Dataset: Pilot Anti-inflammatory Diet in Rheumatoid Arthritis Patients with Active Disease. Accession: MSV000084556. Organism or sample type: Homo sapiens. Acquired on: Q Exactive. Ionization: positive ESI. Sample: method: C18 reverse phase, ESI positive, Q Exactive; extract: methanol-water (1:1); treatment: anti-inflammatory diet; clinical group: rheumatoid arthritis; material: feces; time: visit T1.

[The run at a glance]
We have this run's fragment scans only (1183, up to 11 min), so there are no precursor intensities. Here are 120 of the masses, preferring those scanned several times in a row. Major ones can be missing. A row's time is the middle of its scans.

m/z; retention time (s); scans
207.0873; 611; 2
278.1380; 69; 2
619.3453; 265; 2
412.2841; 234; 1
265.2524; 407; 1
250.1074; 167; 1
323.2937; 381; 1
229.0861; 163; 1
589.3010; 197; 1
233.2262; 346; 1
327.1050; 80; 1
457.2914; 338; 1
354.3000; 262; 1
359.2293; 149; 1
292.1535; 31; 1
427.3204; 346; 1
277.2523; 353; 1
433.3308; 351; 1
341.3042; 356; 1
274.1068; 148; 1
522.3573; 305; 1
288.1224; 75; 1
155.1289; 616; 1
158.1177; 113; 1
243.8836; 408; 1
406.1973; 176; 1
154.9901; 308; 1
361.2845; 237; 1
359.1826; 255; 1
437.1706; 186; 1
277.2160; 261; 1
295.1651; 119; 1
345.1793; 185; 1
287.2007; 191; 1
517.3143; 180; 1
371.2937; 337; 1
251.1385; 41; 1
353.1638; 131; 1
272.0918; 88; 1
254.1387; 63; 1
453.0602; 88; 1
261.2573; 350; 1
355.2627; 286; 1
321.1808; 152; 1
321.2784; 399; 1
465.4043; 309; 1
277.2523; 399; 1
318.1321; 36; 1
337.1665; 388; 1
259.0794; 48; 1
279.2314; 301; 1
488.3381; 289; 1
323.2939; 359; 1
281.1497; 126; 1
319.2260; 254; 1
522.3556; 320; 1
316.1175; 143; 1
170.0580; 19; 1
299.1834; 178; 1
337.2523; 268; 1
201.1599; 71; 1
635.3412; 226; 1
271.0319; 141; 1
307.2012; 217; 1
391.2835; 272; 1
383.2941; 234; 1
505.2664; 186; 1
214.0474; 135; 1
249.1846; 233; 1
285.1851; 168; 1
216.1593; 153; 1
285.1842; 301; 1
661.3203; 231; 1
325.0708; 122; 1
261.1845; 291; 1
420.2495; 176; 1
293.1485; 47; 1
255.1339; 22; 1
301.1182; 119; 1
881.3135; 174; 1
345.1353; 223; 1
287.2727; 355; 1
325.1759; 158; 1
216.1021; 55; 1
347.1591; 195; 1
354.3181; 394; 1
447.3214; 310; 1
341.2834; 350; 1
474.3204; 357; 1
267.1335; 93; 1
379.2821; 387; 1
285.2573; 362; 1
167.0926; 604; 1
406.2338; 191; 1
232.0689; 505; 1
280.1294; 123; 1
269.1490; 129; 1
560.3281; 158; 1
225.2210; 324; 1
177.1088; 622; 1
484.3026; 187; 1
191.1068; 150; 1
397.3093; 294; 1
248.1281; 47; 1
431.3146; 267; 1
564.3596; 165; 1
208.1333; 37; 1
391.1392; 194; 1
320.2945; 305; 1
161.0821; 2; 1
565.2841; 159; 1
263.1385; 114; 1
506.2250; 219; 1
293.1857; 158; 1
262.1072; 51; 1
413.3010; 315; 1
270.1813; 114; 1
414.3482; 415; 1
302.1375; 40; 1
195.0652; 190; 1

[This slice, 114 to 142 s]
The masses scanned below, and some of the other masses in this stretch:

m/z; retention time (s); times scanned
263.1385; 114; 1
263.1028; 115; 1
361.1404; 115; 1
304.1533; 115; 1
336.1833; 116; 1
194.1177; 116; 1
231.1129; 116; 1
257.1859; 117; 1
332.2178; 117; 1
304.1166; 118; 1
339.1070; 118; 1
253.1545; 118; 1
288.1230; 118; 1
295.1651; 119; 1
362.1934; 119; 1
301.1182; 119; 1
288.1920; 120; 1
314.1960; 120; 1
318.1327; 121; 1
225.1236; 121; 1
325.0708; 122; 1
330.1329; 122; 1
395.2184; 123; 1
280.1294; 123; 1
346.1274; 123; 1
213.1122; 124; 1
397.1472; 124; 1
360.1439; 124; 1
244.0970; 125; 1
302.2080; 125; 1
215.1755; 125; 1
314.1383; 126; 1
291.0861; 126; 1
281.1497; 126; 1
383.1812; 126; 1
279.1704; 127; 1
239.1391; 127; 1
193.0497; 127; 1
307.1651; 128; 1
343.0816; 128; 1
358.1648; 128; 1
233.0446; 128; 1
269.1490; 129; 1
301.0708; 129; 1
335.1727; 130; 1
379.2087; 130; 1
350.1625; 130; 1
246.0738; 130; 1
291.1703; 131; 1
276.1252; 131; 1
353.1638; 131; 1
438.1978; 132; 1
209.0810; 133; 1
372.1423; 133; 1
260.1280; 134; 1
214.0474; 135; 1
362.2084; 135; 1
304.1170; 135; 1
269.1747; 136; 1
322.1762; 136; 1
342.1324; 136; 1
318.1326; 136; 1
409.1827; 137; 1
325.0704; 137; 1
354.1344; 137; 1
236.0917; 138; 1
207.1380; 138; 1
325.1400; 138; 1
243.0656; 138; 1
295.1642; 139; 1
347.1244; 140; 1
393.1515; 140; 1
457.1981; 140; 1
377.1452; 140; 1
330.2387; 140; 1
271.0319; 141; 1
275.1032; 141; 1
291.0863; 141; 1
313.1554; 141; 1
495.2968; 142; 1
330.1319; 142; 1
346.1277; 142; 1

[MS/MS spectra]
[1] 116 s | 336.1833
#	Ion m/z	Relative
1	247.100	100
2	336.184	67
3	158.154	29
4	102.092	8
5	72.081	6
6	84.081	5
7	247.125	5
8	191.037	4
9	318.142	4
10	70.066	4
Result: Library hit: Hydroxychloroquine; C18H26ClN3O; [M+H]+; CCN(CCO)CCCC(C)Nc1ccnc2cc(Cl)ccc12. (Organoheterocyclic compounds > Quinolines and derivatives).
Peak formulas, by exact mass: m/z 84.081 C5H10N+ | m/z 102.092 C5H12NO+ (*CN(CC)CCO) | m/z 158.154 C9H20NO+ (*C(C)CCCN(CC)CCO) | m/z 191.037 C10H8ClN2+ | m/z 247.100 C14H16ClN2+ (*CCCC(C)Nc1ccnc2cc(Cl)ccc12) | m/z 336.184 precursor

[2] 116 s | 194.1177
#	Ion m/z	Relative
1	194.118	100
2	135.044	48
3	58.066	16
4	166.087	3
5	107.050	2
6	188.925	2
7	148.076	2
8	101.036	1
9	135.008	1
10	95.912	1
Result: [M]+ of C11H16NO2; best candidate, uncertain: (4-carboxyphenyl)methyl-trimethylazanium, C[N+](C)(C)Cc1ccc(C(=O)O)cc1. Estimated probability 0.57.
Peak formulas, by exact mass: m/z 58.066 C3H8N+ | m/z 107.050 C7H7O+ loss of C4H9NO | m/z 135.044 C8H7O2+ loss of C3H9N | m/z 166.087 C9H12NO2+ loss of C2H4 | m/z 194.118 precursor
Chance of each structure for C11H16NO2 [M]+: 0.57 (4-carboxyphenyl)methyl-trimethylazanium, C[N+](C)(C)Cc1ccc(C(=O)O)cc1 | 0.06 (3-carboxyphenyl)methyl-trimethylazanium, C[N+](C)(C)Cc1cccc(C(=O)O)c1 | 0.37 not listed

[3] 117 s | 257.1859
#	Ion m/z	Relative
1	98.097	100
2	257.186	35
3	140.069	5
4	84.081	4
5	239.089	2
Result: Best ion formula, uncertain: C13H25N2O3+. Estimated probability 0.81.
Peak formulas, by exact mass: m/z 98.097 C6H12N+ | m/z 257.186 precursor
Chance of each structure for C13H24N2O3 [M+H]+: 0.27 3-methyl-2-(3-piperidin-1-ylpropanoylamino)butanoic acid, CC(C)C(NC(=O)CCN1CCCCC1)C(=O)O | 0.73 not listed

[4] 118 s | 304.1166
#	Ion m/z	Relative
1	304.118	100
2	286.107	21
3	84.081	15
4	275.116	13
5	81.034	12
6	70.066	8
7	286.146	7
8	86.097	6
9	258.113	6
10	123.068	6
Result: Neutral losses: H2O to 286.107, CH2O2 to 258.113. Formula candidates: C16H18NO5+, score 0.89. If right, neutral C16H17NO5, [M+H]+. If C16H18NO5+: assigned product ions: 286.107 C16H16NO4+, 258.113 C15H16NO3+, 86.097 C5H12N+, 84.081 C5H10N+, 81.034 C5H5O+, 70.066 C4H8N+.

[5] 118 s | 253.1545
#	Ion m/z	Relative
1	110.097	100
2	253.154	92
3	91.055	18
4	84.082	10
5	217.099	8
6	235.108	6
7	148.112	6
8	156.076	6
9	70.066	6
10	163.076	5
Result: Best ion formula, uncertain: C13H21N2O3+. Estimated probability 0.73.
Peak formulas, by exact mass: m/z 70.066 C4H8N+ | m/z 84.082 C5H10N+ | m/z 91.055 C7H7+ | m/z 110.097 C7H12N+ | m/z 148.112 C10H14N+ | m/z 163.076 C10H11O2+ loss of C3H10N2O | m/z 253.154 precursor

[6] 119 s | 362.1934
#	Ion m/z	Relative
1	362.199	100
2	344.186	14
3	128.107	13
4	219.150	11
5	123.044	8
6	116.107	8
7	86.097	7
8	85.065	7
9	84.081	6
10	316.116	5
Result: Fragments with one fitting formula: 128.107 C7H14NO+, 123.044 C7H7O2+, 116.107 C6H14NO+, 86.097 C5H12N+, 85.065 C5H9O+, 84.081 C5H10N+. Possible markers: 86.097 (leucine or isoleucine immonium), 84.081 (lysine or pipecolate immonium).

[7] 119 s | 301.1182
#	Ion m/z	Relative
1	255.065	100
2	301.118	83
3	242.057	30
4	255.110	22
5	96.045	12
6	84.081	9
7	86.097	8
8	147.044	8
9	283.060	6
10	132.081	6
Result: Best ion formula, uncertain: C16H17N2O4+. Estimated probability 0.74.
Peak formulas, by exact mass: m/z 84.081 C5H10N+ | m/z 96.045 C5H6NO+ | m/z 132.081 C9H10N+ | m/z 147.044 C9H7O2+ | m/z 242.057 C14H10O4+• | m/z 255.065 C15H11O4+ loss of CH6N2 | m/z 301.118 precursor

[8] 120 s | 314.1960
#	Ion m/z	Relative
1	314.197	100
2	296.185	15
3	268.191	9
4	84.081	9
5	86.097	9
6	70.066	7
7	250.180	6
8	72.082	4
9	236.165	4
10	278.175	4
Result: Composition C16H28NO5+; not identified further. Estimated probability 1.00.
Peak formulas, by exact mass: m/z 70.066 C4H8N+ | m/z 72.082 C4H10N+ | m/z 84.081 C5H10N+ | m/z 86.097 C5H12N+ | m/z 236.165 C14H22NO2+ loss of C2H6O3 | m/z 250.180 C15H24NO2+ loss of CH2O2 + H2O | m/z 268.191 C15H26NO3+ loss of CH2O2 | m/z 278.175 C16H24NO3+ loss of 2 H2O | m/z 296.185 C16H26NO4+ loss of H2O | m/z 314.197 precursor

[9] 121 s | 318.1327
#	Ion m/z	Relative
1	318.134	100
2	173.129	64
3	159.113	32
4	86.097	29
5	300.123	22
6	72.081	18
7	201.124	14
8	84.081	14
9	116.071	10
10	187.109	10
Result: Neutral losses: H2O to 300.123. Fragments with one fitting formula: 173.129 C8H17N2O2+, 159.113 C7H15N2O2+, 116.071 C5H10NO2+, 86.097 C5H12N+, 84.081 C5H10N+, 72.081 C4H10N+. Possible markers: 86.097 (leucine or isoleucine immonium), 84.081 (lysine or pipecolate immonium). Formula candidates: C12H21ClN5O3+, score 0.13.

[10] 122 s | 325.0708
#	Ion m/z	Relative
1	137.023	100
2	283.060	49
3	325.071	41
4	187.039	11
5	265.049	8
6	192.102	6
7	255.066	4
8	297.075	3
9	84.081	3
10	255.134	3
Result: Best ion formula, uncertain: C18H13O6+. Another ion of the same compound would help confirm this. Estimated probability 0.53.
Peak formulas, by exact mass: m/z 137.023 C7H5O3+ | m/z 187.039 C11H7O3+ | m/z 265.049 C16H9O4+ loss of C2H4O2 | m/z 283.060 C16H11O5+ loss of C2H2O | m/z 325.071 precursor

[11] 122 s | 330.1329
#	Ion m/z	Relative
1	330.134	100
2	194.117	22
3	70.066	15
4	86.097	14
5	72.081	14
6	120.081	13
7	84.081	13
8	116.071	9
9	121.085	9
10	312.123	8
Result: Best ion formula, uncertain: C18H20NO5+. Estimated probability 0.51.
Peak formulas, by exact mass: m/z 70.066 C4H8N+ | m/z 72.081 C4H10N+ | m/z 84.081 C5H10N+ | m/z 86.097 C5H12N+ | m/z 116.071 C5H10NO2+ | m/z 120.081 C8H10N+ | m/z 194.117 C11H16NO2+ | m/z 312.123 C18H18NO4+ loss of H2O | m/z 330.134 precursor

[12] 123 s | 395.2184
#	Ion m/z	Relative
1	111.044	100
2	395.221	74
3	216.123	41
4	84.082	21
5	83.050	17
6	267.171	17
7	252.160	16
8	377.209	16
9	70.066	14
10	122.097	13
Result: Neutral losses: H2O to 377.209. Formula candidates: C20H31N2O6+, score 0.51. If right, neutral C20H30N2O6, [M+H]+. If C20H31N2O6+: assigned ions: 377.209 C20H29N2O5+, 267.171 C14H23N2O3+, 252.160 C14H22NO3+, 216.123 C10H18NO4+, 122.097 C8H12N+, 111.044 C6H7O2+, 84.082 C5H10N+, 83.050 C5H7O+, 70.066 C4H8N+.

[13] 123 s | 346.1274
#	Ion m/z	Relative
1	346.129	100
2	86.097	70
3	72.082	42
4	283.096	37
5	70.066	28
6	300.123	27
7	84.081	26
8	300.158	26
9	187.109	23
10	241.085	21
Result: Neutral losses: CH2O2 to 300.123. Fragments with one fitting formula: 86.097 C5H12N+, 84.081 C5H10N+, 70.066 C4H8N+. Possible markers: 86.097 (leucine or isoleucine immonium), 84.081 (lysine or pipecolate immonium), 70.066 (proline immonium).

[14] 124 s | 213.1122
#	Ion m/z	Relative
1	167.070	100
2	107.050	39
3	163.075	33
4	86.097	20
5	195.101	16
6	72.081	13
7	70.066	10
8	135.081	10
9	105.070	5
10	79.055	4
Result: Formula only (level 4): C11H16O4, [M+H]+.
Peak formulas, by exact mass: m/z 105.070 C8H9+ | m/z 107.050 C7H7O+ | m/z 135.081 C9H11O+ loss of C2H6O3 | m/z 163.075 C10H11O2+ | m/z 167.070 C9H11O3+ loss of C2H6O | m/z 195.101 C11H15O3+ loss of H2O

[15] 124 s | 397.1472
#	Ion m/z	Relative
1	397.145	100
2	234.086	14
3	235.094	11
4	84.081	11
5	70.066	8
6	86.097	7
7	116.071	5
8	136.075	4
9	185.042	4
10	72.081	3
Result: Fragments with one fitting formula: 116.071 C5H10NO2+, 86.097 C5H12N+, 84.081 C5H10N+, 72.081 C4H10N+, 70.066 C4H8N+. Possible markers: 86.097 (leucine or isoleucine immonium), 84.081 (lysine or pipecolate immonium), 70.066 (proline immonium).

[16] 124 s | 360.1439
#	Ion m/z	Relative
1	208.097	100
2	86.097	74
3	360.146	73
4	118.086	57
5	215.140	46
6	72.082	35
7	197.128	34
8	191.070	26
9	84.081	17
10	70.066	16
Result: Best ion formula, uncertain: C19H22NO6+. This spectrum alone may not be enough to confirm it. Estimated probability 0.62.
Peak formulas, by exact mass: m/z 191.070 C11H11O3+ | m/z 208.097 C11H14NO3+ | m/z 360.146 precursor

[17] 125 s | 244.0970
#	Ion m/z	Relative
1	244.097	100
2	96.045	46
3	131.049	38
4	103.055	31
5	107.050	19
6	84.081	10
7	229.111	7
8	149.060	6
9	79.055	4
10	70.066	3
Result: Composition C14H14NO3+; not identified further. Estimated probability 0.94. Class: Phenylpropanoic acids.
Peak formulas, by exact mass: m/z 70.066 C4H8N+ | m/z 79.055 C6H7+ | m/z 96.045 C5H6NO+ | m/z 103.055 C8H7+ | m/z 107.050 C7H7O+ | m/z 131.049 C9H7O+ | m/z 149.060 C9H9O2+ loss of C5H5NO | m/z 244.097 precursor

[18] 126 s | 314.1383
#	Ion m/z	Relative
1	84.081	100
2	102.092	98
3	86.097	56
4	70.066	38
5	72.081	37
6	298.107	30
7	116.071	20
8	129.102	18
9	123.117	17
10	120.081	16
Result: Best ion formula, uncertain: C18H20NO4+. Estimated probability 0.75.
Peak formulas, by exact mass: m/z 70.066 C4H8N+ | m/z 72.081 C4H10N+ | m/z 84.081 C5H10N+ | m/z 86.097 C5H12N+ | m/z 102.092 C5H12NO+ | m/z 116.071 C5H10NO2+ | m/z 120.081 C8H10N+ | m/z 123.117 C9H15+ | m/z 298.107 C17H16NO4+ loss of CH4

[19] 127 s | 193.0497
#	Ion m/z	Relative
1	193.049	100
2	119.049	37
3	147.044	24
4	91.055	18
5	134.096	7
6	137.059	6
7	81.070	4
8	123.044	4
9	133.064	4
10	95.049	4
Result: Ion C10H9O4+, likely [M+H]+ of C10H8O4; structure open. Estimated probability 0.74.
Peak formulas, by exact mass: m/z 91.055 C7H7+ | m/z 95.049 C6H7O+ loss of C4H2O3 | m/z 119.049 C8H7O+ loss of C2H2O3 | m/z 123.044 C7H7O2+ loss of C3H2O2 | m/z 137.059 C8H9O2+ loss of C2O2 | m/z 147.044 C9H7O2+ loss of CH2O2 | m/z 193.049 precursor
Chance of each structure for C10H8O4 [M+H]+: 0.07 4-Methylesculetin, Cc1cc(=O)oc2cc(O)c(O)cc12 | 0.05 4-Methyldaphnetin, Cc1cc(=O)oc2c(O)c(O)ccc12 | 0.88 not listed

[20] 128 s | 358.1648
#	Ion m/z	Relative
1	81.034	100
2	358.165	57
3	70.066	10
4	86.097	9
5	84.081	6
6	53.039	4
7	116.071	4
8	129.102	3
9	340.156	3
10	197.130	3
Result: [M+Na]+ of C18H26ClN3O, probably Hydroxychloroquine, CCN(CCO)CCCC(C)Nc1ccnc2cc(Cl)ccc12. Estimated probability 0.87. Class: Quinolines and derivatives. Another ion of the same compound would help confirm this.
Peak formulas, by exact mass: m/z 53.039 C4H5+ | m/z 70.066 C4H8N+ | m/z 81.034 C5H5O+ | m/z 84.081 C5H10N+ | m/z 86.097 C5H12N+ | m/z 358.165 precursor

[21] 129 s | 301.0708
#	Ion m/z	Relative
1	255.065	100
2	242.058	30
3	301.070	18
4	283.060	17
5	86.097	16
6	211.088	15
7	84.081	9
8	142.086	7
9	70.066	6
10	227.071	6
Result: Neutral losses: H2O to 283.060, CH2O2 to 255.065. Fragments with one fitting formula: 142.086 C7H12NO2+, 86.097 C5H12N+, 84.081 C5H10N+, 70.066 C4H8N+. Possible markers: 86.097 (leucine or isoleucine immonium).

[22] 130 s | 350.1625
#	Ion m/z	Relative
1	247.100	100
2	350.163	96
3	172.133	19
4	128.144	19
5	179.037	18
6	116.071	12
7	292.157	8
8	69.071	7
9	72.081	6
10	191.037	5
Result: Ion C18H25ClN3O2+, likely [M+H]+ of C18H24ClN3O2; structure open. Estimated probability 0.99. Class: Quinolines and derivatives.
Peak formulas, by exact mass: m/z 69.071 C5H9+ | m/z 72.081 C4H10N+ | m/z 116.071 C5H10NO2+ | m/z 128.144 C8H18N+ | m/z 172.133 C9H18NO2+ | m/z 179.037 C9H8ClN2+ | m/z 191.037 C10H8ClN2+ | m/z 247.100 C14H16ClN2+ | m/z 292.157 C16H23ClN3+ loss of C2H2O2 | m/z 350.163 precursor
Chance of each structure for C18H24ClN3O2 [M+H]+: 0.19 CCN(CCCC(C)Nc1ccnc2cc(Cl)ccc12)CC(=O)O (in silico) | 0.81 not listed

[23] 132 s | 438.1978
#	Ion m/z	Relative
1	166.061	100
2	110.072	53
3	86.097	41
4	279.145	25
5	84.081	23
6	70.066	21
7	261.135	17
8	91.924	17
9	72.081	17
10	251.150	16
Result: Ion C19H28N5O7+, likely [M+H]+ of C19H27N5O7; structure open. Estimated probability 0.84. Class: Carboxylic acids and derivatives.
Peak formulas, by exact mass: m/z 70.066 C4H8N+ | m/z 72.081 C4H10N+ | m/z 84.081 C5H10N+ | m/z 86.097 C5H12N+ | m/z 110.072 C5H8N3+ | m/z 166.061 C7H8N3O2+ | m/z 261.135 C13H17N4O2+

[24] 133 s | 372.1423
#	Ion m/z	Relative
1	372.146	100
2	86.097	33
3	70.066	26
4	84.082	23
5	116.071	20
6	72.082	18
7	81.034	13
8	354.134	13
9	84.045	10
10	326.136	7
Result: Fragments with one fitting formula: 116.071 C5H10NO2+, 86.097 C5H12N+, 84.045 C4H6NO+, 70.066 C4H8N+. Possible markers: 86.097 (leucine or isoleucine immonium), 84.045 (glutamate or glutamine fragment), 70.066 (proline immonium).

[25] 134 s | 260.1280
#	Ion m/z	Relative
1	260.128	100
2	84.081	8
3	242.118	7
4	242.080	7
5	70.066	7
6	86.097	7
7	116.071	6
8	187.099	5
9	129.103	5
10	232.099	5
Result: Best ion formula, uncertain: C15H18NO3+. Estimated probability 0.90.
Peak formulas, by exact mass: m/z 70.066 C4H8N+ | m/z 84.081 C5H10N+ | m/z 86.097 C5H12N+ | m/z 116.071 C5H10NO2+ | m/z 187.099 C12H13NO+• | m/z 242.118 C15H16NO2+ loss of H2O | m/z 260.128 precursor
Chance of each structure for C15H17NO3 [M+H]+: 0.13 3-acetyl-7-(diethylamino)-2H-chromen-2-one, CCN(CC)c1ccc2cc(C(C)=O)c(=O)oc2c1 | 0.05 6-hydroxy-4-(piperidin-1-ylmethyl)-2H-chromen-2-one, O=c1cc(CN2CCCCC2)c2cc(O)ccc2o1 | 0.82 not listed

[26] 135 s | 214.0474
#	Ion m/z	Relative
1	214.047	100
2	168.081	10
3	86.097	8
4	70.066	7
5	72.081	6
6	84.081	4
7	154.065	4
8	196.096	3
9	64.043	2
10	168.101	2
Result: Best ion formula, uncertain: C10H9NNaO3+. Another ion of the same compound would help confirm this.

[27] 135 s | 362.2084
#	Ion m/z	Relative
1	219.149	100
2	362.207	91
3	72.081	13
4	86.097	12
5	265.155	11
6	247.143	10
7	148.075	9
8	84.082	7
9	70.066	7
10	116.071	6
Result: Best ion formula, uncertain: C19H28N3O4+. Estimated probability 0.66.
Peak formulas, by exact mass: m/z 70.066 C4H8N+ | m/z 72.081 C4H10N+ | m/z 84.082 C5H10N+ | m/z 86.097 C5H12N+ | m/z 116.071 C5H10NO2+ | m/z 148.075 C9H10NO+ | m/z 219.149 C13H19N2O+ | m/z 265.155 C14H21N2O3+ loss of C5H7NO | m/z 362.207 precursor
Chance of each structure for C19H27N3O4 [M+H]+: 0.06 Phe-Val-Pro, CC(C)C(NC(=O)C(N)Cc1ccccc1)C(=O)N1CCCC1C(=O)O | 0.05 Val-Phe-Pro, CC(C)C(N)C(=O)NC(Cc1ccccc1)C(=O)N1CCCC1C(=O)O | 0.89 not listed

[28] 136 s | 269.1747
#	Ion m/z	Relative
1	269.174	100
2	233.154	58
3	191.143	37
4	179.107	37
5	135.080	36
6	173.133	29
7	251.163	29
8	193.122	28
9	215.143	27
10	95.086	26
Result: Neutral losses: 2 H2O to 233.154, 3 H2O to 215.143. Fragments with one fitting formula: 135.080 C9H11O+, 95.086 C7H11+.

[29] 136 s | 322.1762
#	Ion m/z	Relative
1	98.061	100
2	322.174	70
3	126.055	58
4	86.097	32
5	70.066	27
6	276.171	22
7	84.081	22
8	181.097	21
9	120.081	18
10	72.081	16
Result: Neutral losses: CH2O2 to 276.171. Formula candidates: C16H24N3O4+, score 0.89. If right, neutral C16H23N3O4, [M+H]+. If C16H24N3O4+: fragments: 276.171 C15H22N3O2+, 181.097 C9H13N2O2+, 126.055 C6H8NO2+, 120.081 C8H10N+, 98.061 C5H8NO+, 86.097 C5H12N+, 84.081 C5H10N+, 72.081 C4H10N+, 70.066 C4H8N+.

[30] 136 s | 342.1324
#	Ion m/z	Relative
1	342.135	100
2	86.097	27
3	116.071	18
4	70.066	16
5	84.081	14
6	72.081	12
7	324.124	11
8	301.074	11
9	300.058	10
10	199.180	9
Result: Neutral losses: H2O to 324.124. Formula candidates: C19H20NO5+, score 0.83. If right, neutral C19H19NO5, [M+H]+. If C19H20NO5+: fragment formulas: 324.124 C19H18NO4+, 116.071 C5H10NO2+, 86.097 C5H12N+, 84.081 C5H10N+, 72.081 C4H10N+, 70.066 C4H8N+.

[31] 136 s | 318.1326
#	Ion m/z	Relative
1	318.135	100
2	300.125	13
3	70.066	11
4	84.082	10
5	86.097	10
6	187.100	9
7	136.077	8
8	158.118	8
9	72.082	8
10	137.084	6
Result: Best ion formula, uncertain: C17H20NO5+. This spectrum alone may not be enough to confirm it. Estimated probability 0.78.
Peak formulas, by exact mass: m/z 70.066 C4H8N+ | m/z 72.082 C4H10N+ | m/z 84.082 C5H10N+ | m/z 86.097 C5H12N+ | m/z 136.077 C8H10NO+ | m/z 137.084 C8H11NO+• | m/z 187.100 C12H13NO+• | m/z 318.135 precursor
Chance of each structure for C17H19NO5 [M+H]+: 0.17 CC(C)C(NC(=O)C=CC=Cc1ccc2c(c1)OCO2)C(=O)O | 0.04 CC(CCNC(=O)C=CC=Cc1ccc2c(c1)OCO2)C(=O)O (in silico) | 0.79 not listed

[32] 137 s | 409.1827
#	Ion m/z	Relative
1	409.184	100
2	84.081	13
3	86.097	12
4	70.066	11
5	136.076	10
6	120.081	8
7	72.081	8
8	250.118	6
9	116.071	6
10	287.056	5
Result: Fragments with one fitting formula: 136.076 C8H10NO+, 120.081 C8H10N+, 116.071 C5H10NO2+, 86.097 C5H12N+, 84.081 C5H10N+, 72.081 C4H10N+, 70.066 C4H8N+. Possible markers: 136.076 (tyrosine immonium), 120.081 (phenylalanine immonium), 86.097 (leucine or isoleucine immonium).

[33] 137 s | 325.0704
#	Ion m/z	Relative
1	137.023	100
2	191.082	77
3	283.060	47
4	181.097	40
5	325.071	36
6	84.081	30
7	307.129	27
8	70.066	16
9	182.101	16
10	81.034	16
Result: Neutral losses: C2H2O to 283.060. Fragments with one fitting formula: 84.081 C5H10N+, 81.034 C5H5O+, 70.066 C4H8N+. Possible markers: 84.081 (lysine or pipecolate immonium), 70.066 (proline immonium).

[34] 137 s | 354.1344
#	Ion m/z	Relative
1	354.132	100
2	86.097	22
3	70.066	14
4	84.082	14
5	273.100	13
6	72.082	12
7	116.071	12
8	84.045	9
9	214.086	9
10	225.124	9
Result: Fragments with one fitting formula: 116.071 C5H10NO2+, 86.097 C5H12N+. Possible markers: 86.097 (leucine or isoleucine immonium).

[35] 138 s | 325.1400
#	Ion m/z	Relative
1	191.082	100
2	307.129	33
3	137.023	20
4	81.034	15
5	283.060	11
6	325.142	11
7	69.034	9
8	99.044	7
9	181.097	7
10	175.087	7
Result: [M+H]+ of C15H20N2O6, probably Quinoxalinedione + 2Methyl +, Cc1cc2[nH]c(=O)c(=O)n(CC(O)C(O)C(O)CO)c2cc1C. Estimated probability 0.81. Class: Diazanaphthalenes.
Peak formulas, by exact mass: m/z 69.034 C4H5O+ | m/z 81.034 C5H5O+ | m/z 99.044 C5H7O2+ | m/z 137.023 C7H5O3+ | m/z 175.087 C10H11N2O+ | m/z 181.097 C9H13N2O2+ | m/z 191.082 C10H11N2O2+ (*n1c(=O)c(=O)[nH]c2cc(C)c(C)cc21) | m/z 307.129 C15H19N2O5+ loss of H2O | m/z 325.142 precursor
Chance of each structure for C15H20N2O6 [M+H]+: 0.81 Quinoxalinedione + 2Methyl +, Cc1cc2[nH]c(=O)c(=O)n(CC(O)C(O)C(O)CO)c2cc1C | 0.19 not listed

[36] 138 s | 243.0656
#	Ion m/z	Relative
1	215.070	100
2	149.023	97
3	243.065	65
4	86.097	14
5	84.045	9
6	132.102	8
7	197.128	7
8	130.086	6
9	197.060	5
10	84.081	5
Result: Fragments with one fitting formula: 86.097 C5H12N+, 84.045 C4H6NO+.

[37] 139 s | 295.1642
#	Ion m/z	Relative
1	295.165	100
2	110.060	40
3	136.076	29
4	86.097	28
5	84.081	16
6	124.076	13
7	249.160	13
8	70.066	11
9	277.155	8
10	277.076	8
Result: Best ion formula, uncertain: C15H23N2O4+. A better scan would help confirm this. Estimated probability 0.72.
Peak formulas, by exact mass: m/z 70.066 C4H8N+ | m/z 84.081 C5H10N+ | m/z 86.097 C5H12N+ | m/z 110.060 C6H8NO+ | m/z 124.076 C7H10NO+ | m/z 136.076 C8H10NO+ | m/z 249.160 C14H21N2O2+ loss of CH2O2 | m/z 277.155 C15H21N2O3+ loss of H2O | m/z 295.165 precursor

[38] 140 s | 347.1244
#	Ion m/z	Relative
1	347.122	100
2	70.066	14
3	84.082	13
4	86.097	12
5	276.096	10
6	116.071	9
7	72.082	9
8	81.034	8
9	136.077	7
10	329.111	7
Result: Fragments with one fitting formula: 116.071 C5H10NO2+, 86.097 C5H12N+. Possible markers: 86.097 (leucine or isoleucine immonium).

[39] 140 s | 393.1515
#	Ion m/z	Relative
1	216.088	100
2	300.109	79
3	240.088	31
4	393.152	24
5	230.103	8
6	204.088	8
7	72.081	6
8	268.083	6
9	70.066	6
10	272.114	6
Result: [M+H]+ of C16H20N6O6; best candidate, uncertain: COC(=O)NC(C(=O)OC)C(O)Cc1c(C)nc2n(C)c3nc[nH]c3c(=O)n12. Estimated probability 0.65. Class: Carboxylic acids and derivatives.
Peak formulas, by exact mass: m/z 70.066 C4H8N+ | m/z 72.081 C4H10N+ | m/z 300.109 C14H14N5O3+ loss of C2H7NO3 | m/z 393.152 precursor
Chance of each structure for C16H20N6O6 [M+H]+: 0.65 COC(=O)NC(C(=O)OC)C(O)Cc1c(C)nc2n(C)c3nc[nH]c3c(=O)n12 | 0.03 COC(=O)NC(CC(O)c1c(C)nc2n(C)c3nc[nH]c3c(=O)n12)C(=O)OC (in silico) | 0.32 not listed

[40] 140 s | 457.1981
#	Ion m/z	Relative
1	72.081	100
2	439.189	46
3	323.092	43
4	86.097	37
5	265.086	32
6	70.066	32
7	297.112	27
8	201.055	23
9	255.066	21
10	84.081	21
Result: Neutral losses: H2O to 439.189. Fragments with one fitting formula: 86.097 C5H12N+, 84.081 C5H10N+, 72.081 C4H10N+, 70.066 C4H8N+. Possible markers: 86.097 (leucine or isoleucine immonium), 84.081 (lysine or pipecolate immonium), 70.066 (proline immonium). Formula candidates: C24H29N2O7+, score 0.15.

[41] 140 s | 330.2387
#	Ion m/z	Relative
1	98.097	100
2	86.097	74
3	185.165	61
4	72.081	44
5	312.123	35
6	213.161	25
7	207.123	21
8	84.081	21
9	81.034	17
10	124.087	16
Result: Best ion formula, uncertain: C16H32N3O4+. Estimated probability 0.76.
Peak formulas, by exact mass: m/z 72.081 C4H10N+ | m/z 81.034 C5H5O+ | m/z 84.081 C5H10N+ | m/z 86.097 C5H12N+ | m/z 98.097 C6H12N+ | m/z 124.087 C6H10N3+ | m/z 185.165 C10H21N2O+ | m/z 213.161 C11H21N2O2+
Chance of each structure for C16H31N3O4 [M+H]+: 0.15 Ile-Val-Val, CCC(C)C(N)C(=O)NC(C(=O)NC(C(=O)O)C(C)C)C(C)C | 0.15 Leu-Val-Val, CC(C)CC(N)C(=O)NC(C(=O)NC(C(=O)O)C(C)C)C(C)C | 0.06 Val-Ile-Val, CCC(C)C(NC(=O)C(N)C(C)C)C(=O)NC(C(=O)O)C(C)C | 0.03 Val-Leu-Val, CC(C)CC(NC(=O)C(N)C(C)C)C(=O)NC(C(=O)O)C(C)C | 0.61 not listed

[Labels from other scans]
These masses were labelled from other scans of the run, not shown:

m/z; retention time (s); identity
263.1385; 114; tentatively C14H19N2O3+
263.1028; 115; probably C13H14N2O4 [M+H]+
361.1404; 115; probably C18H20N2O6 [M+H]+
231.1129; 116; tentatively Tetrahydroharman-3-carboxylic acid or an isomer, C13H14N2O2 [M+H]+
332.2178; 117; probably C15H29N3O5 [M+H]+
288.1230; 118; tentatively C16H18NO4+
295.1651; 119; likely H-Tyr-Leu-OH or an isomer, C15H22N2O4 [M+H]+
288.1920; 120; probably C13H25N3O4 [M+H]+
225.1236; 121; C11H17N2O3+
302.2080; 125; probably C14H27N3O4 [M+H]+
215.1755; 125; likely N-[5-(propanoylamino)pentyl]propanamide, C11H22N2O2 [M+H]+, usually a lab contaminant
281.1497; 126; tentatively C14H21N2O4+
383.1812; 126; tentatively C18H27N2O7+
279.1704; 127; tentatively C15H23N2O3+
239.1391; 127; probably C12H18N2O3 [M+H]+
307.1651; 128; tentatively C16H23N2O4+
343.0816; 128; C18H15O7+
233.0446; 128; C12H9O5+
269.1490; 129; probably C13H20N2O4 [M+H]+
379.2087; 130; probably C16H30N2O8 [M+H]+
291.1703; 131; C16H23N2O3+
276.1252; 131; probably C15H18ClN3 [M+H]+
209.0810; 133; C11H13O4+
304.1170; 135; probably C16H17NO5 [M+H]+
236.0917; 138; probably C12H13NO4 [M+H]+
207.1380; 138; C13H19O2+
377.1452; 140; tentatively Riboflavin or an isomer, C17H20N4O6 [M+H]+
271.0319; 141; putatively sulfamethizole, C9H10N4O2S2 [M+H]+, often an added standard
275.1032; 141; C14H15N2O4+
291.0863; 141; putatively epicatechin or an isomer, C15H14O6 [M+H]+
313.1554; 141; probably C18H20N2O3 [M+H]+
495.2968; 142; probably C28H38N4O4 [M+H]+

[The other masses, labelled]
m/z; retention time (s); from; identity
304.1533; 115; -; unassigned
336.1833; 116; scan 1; putatively Hydroxychloroquine, C18H26ClN3O [M+H]+
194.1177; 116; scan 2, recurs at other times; tentatively (4-carboxyphenyl)methyl-trimethylazanium, C11H16NO2 [M]+, usually a lab contaminant (perhaps background, or a peak's tail)
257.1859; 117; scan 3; tentatively C13H25N2O3+
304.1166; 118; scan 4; unassigned
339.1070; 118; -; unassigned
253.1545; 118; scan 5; tentatively C13H21N2O3+
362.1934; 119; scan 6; unassigned
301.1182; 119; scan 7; tentatively C16H17N2O4+
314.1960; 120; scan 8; C16H28NO5+
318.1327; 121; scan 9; unassigned
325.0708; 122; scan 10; tentatively C18H13O6+
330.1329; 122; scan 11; tentatively C18H20NO5+
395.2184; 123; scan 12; unassigned
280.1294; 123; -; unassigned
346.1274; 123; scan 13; unassigned
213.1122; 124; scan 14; probably C11H16O4 [M+H]+
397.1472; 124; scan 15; unassigned
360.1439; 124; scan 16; tentatively C19H22NO6+
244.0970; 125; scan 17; C14H14NO3+
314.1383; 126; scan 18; tentatively C18H20NO4+
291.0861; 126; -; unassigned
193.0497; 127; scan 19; probably C10H8O4 [M+H]+
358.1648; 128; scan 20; likely Hydroxychloroquine, C18H26ClN3O [M+Na]+
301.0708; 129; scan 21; unassigned
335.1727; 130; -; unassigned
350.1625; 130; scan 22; probably C18H24ClN3O2 [M+H]+
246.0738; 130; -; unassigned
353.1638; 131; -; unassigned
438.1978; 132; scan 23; probably C19H27N5O7 [M+H]+
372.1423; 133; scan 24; unassigned
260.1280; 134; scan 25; tentatively C15H18NO3+
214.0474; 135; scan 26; tentatively C10H9NNaO3+
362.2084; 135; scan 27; tentatively C19H28N3O4+
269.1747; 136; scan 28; unassigned
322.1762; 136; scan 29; unassigned
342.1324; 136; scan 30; unassigned
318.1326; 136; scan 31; tentatively C17H20NO5+
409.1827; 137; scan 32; unassigned
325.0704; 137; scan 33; unassigned
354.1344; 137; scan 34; unassigned
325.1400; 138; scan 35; likely Quinoxalinedione + 2Methyl +, C15H20N2O6 [M+H]+
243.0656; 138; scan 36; unassigned
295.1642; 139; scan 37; tentatively C15H23N2O4+
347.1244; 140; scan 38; unassigned
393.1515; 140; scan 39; tentatively COC(=O)NC(C(=O)OC)C(O)Cc1c(C)nc2n(C)c3nc[nH]c3c(=O)n12, C16H20N6O6 [M+H]+
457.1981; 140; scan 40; unassigned
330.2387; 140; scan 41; tentatively C16H32N3O4+
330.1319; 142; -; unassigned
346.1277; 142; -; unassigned